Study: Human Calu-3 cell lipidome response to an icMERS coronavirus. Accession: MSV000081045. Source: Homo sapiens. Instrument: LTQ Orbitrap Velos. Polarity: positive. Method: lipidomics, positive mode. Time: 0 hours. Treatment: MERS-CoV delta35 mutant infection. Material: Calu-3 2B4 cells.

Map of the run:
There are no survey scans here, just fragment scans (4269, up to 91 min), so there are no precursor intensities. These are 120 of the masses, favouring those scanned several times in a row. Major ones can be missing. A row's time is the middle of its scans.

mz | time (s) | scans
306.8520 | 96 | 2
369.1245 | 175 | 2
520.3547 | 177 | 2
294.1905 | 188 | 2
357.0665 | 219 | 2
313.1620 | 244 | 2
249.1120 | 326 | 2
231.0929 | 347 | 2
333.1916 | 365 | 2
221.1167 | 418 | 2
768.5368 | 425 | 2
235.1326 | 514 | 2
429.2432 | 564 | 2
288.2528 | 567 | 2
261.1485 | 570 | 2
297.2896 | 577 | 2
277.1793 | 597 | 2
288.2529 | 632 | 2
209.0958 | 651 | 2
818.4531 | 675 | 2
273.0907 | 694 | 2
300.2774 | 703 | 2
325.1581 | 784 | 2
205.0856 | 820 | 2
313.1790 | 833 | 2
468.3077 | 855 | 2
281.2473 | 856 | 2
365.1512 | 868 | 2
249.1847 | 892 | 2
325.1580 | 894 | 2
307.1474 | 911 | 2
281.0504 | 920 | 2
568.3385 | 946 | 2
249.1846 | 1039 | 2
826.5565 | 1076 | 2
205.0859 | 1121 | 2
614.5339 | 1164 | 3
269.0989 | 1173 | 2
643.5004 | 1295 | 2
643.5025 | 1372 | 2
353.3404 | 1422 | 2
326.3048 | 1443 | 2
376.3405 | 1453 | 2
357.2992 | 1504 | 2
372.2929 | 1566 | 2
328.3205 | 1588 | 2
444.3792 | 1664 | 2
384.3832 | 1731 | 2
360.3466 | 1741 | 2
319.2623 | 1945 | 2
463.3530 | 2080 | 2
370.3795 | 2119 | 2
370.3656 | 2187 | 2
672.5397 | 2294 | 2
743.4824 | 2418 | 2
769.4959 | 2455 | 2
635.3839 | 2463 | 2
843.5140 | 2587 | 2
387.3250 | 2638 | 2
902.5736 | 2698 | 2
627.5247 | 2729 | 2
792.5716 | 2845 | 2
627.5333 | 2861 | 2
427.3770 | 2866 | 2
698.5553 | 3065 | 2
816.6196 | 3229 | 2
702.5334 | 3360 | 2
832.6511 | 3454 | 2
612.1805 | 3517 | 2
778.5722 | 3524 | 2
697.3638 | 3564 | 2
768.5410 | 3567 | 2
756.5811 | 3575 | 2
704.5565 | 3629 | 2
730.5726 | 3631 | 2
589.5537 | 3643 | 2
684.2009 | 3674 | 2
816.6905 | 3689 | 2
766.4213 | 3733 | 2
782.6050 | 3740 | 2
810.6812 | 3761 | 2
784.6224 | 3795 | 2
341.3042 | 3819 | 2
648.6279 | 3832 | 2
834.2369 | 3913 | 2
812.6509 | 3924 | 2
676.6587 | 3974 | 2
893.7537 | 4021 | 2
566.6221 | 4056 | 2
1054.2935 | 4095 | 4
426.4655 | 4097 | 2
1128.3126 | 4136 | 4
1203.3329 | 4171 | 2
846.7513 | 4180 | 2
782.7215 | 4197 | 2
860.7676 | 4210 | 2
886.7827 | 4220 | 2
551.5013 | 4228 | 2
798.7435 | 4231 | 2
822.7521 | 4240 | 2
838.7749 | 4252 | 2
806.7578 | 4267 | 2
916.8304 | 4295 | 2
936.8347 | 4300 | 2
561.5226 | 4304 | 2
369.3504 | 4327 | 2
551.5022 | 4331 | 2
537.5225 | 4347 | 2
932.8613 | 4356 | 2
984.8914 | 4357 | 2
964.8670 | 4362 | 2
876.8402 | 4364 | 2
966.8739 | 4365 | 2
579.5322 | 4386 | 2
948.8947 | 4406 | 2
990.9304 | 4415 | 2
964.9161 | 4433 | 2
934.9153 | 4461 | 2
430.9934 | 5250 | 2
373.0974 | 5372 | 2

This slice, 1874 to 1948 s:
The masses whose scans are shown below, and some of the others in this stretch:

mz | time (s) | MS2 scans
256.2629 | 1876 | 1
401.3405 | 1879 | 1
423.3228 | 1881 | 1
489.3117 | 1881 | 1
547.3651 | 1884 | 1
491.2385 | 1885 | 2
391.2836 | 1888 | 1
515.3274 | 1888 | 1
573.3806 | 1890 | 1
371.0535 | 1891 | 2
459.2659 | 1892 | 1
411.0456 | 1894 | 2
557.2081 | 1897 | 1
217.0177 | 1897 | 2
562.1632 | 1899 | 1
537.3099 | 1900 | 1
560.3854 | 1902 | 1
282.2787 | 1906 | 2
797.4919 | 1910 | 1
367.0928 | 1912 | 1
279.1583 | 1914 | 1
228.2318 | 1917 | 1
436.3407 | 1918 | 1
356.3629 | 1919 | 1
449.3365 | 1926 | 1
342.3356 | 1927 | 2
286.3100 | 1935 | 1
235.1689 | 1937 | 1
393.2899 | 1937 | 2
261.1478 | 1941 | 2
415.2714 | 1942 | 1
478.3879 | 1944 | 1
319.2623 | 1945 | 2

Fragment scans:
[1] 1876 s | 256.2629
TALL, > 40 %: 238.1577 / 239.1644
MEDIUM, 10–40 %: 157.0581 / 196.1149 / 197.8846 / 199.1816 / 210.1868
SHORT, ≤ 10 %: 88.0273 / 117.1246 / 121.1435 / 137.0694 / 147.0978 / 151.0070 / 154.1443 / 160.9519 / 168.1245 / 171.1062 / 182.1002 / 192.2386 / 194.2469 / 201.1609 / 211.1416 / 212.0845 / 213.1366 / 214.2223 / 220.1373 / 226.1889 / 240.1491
Best ion formula, uncertain: C16H34NO+.

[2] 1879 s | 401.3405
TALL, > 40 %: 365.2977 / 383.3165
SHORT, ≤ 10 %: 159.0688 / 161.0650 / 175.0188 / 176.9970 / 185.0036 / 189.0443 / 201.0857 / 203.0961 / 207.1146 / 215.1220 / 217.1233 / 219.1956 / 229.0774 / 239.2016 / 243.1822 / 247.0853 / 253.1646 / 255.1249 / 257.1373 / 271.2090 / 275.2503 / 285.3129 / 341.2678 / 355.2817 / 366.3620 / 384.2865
Ion formula C27H45O2+; adduct and structure open. This scan alone may not settle the call. Much of the strong signal is not assigned to this ion.

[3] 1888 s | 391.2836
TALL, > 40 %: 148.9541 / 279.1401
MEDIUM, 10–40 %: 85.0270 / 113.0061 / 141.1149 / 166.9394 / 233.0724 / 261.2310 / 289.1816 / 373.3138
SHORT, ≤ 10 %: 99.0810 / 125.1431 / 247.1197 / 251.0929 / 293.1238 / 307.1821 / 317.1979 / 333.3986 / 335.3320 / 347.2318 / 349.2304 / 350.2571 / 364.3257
Best ion formula, uncertain: C24H39O4+. This scan alone may not settle the call. Much of the strong signal is not assigned to this ion.

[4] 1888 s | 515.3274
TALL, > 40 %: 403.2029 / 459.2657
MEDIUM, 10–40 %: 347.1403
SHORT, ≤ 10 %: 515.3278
Likely formula C31H47O4P ([M+H]+, ion C31H48O4P+).
Peak formulas, by exact mass:
- 515.3278 C31H48O4P+ precursor
- 459.2657 C27H40O4P+ (C4H8 lost)
- 403.2029 C23H32O4P+
- 347.1403 C19H24O4P+

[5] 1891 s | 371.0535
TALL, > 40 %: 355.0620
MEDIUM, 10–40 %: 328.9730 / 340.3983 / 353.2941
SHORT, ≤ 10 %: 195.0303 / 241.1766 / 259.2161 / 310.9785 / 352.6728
Reads as metal adduct ion. This scan alone may not settle the call.

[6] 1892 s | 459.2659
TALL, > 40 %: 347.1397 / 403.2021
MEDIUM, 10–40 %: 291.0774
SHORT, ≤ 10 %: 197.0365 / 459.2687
Best ion formula, uncertain: C27H40O4P+.
Peak formulas, by exact mass:
- 459.2687 C27H40O4P+ precursor
- 403.2021 C23H32O4P+ (C4H8 lost)
- 347.1397 C19H24O4P+
- 291.0774 C15H16O4P+

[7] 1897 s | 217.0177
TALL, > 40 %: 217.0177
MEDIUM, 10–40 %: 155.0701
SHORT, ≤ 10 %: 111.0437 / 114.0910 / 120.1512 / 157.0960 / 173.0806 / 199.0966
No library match. No formula scored well. Low-mass fragments fit 111.0437 C6H7O2+.

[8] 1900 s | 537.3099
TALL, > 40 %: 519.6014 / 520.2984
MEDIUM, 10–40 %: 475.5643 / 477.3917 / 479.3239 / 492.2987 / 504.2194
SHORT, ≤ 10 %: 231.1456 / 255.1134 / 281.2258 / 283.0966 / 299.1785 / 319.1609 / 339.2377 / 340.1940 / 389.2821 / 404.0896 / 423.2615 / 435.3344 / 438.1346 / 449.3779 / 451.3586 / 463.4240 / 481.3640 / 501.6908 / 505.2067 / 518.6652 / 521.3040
Best ion formula, uncertain: C31H47NaO4P+. Another ion of the same compound would help confirm this.

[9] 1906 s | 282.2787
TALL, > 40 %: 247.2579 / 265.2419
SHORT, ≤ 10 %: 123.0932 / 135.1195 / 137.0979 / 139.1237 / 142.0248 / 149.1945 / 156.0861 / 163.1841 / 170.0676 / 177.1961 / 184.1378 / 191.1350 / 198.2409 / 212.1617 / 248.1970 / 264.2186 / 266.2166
Best ion formula, uncertain: C18H36NO+.

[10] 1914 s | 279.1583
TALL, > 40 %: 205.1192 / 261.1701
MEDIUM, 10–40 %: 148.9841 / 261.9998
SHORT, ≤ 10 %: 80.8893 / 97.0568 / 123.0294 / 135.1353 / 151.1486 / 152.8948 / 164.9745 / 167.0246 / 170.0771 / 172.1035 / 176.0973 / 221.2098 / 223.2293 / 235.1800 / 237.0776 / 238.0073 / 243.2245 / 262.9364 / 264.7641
Best ion formula, uncertain: C16H23O4+. Much of the strong signal is not assigned to this ion.

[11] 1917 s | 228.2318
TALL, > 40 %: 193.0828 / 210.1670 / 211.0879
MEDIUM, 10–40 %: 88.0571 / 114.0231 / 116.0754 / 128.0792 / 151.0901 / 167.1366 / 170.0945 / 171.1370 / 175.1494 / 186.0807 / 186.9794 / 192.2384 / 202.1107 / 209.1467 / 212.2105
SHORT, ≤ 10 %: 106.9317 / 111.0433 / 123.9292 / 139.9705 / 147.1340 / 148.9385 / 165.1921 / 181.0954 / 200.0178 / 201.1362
Best ion formula, uncertain: C14H30NO+. This scan alone may not settle the call.

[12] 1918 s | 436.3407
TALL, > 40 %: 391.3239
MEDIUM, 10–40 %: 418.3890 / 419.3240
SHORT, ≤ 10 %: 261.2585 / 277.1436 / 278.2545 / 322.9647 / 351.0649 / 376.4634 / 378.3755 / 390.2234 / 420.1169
Best ion formula, uncertain: C26H46NO4+. This scan alone may not settle the call.

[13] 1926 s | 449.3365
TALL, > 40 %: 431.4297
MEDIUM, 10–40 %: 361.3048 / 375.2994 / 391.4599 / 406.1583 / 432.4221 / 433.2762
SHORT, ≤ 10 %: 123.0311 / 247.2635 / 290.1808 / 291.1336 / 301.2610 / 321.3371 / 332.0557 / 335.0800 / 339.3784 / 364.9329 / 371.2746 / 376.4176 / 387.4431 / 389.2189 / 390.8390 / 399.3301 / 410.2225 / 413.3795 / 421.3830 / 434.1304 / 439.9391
Best ion formula, uncertain: C26H45N2O4+. This scan alone may not settle the call. Much of the strong signal is not assigned to this ion.

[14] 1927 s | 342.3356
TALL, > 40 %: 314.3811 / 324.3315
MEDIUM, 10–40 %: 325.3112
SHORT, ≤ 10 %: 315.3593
Best ion formula, uncertain: C21H44NO2+. This scan alone may not settle the call. Much of the strong signal is not assigned to this ion.

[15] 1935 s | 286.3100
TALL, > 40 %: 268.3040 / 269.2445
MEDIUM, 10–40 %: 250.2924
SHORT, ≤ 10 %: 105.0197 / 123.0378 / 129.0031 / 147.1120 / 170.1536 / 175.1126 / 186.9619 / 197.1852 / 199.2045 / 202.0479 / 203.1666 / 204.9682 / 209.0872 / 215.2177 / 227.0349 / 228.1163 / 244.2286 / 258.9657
Best ion formula, uncertain: C18H40NO+.

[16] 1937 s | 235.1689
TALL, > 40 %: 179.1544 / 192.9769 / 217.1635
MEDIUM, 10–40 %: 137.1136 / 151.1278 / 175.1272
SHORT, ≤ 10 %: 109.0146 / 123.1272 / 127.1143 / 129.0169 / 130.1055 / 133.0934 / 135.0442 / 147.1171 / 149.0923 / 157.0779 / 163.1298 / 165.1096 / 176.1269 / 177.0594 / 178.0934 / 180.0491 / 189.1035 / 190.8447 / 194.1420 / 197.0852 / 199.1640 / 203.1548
Best ion formula, uncertain: C15H23O2+. Much of the strong signal is not assigned to this ion.

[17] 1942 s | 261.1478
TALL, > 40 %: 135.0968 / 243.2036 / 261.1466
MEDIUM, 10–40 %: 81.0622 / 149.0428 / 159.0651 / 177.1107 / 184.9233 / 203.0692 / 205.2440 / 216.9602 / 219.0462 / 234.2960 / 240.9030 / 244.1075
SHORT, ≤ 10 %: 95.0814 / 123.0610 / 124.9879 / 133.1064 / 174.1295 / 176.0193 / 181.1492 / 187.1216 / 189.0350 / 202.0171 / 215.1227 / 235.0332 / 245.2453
Best ion formula, uncertain: C16H21O3+. This scan alone may not settle the call. Much of the strong signal is not assigned to this ion.

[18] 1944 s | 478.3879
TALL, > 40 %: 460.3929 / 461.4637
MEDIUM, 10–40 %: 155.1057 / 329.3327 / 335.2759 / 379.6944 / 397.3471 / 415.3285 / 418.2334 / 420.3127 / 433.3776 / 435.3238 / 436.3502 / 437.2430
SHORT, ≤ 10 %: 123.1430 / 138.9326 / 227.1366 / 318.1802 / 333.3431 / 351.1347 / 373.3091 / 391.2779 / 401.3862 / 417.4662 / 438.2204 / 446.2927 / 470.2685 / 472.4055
Best ion formula, uncertain: C29H52NO4+. Much of the strong signal is not assigned to this ion.

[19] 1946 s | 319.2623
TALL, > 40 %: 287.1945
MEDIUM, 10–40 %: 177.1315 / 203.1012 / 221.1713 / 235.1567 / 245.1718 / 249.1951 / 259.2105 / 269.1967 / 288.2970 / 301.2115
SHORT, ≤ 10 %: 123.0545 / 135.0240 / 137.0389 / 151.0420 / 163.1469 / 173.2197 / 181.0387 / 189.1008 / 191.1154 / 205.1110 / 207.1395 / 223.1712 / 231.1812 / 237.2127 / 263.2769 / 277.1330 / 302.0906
Ion formula C21H35O2+; adduct and structure open. This scan alone may not settle the call. Much of the strong signal is not assigned to this ion.

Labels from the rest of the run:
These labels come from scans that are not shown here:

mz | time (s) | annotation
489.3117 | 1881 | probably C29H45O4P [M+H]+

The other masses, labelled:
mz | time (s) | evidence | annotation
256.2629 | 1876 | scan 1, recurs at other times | tentatively C16H34NO+ (perhaps background, or a peak's tail)
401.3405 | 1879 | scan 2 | probably C27H45O2+ (the spectrum may be mixed)
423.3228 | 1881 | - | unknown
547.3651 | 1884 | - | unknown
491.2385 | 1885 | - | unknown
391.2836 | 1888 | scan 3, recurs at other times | tentatively C24H39O4+ (the spectrum may be mixed) (perhaps background, or a peak's tail)
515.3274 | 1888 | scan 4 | probably C31H47O4P [M+H]+
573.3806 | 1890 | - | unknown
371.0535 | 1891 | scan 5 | probably a metal adduct ion
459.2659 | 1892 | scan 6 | tentatively C27H40O4P+
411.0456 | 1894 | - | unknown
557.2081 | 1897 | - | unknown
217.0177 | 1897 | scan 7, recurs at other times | unknown (perhaps background, or a peak's tail)
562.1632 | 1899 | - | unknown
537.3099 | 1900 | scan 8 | tentatively C31H47NaO4P+
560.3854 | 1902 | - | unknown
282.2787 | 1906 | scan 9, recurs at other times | tentatively C18H36NO+ (perhaps background, or a peak's tail)
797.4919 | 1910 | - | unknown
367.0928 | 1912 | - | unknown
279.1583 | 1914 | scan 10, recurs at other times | tentatively C16H23O4+ (the spectrum may be mixed) (perhaps background, or a peak's tail)
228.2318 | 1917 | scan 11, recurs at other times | tentatively C14H30NO+ (perhaps background, or a peak's tail)
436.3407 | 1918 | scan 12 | tentatively C26H46NO4+
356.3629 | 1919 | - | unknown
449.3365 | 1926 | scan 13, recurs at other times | tentatively C26H45N2O4+ (the spectrum may be mixed) (perhaps background, or a peak's tail)
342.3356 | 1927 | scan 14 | tentatively C21H44NO2+ (the spectrum may be mixed)
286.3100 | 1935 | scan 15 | tentatively C18H40NO+
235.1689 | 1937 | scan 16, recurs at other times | tentatively C15H23O2+ (the spectrum may be mixed) (perhaps background, or a peak's tail)
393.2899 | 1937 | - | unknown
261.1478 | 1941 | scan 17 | tentatively C16H21O3+ (the spectrum may be mixed)
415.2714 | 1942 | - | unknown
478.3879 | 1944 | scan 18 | tentatively C29H52NO4+ (the spectrum may be mixed)
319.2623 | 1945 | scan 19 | probably C21H35O2+ (the spectrum may be mixed)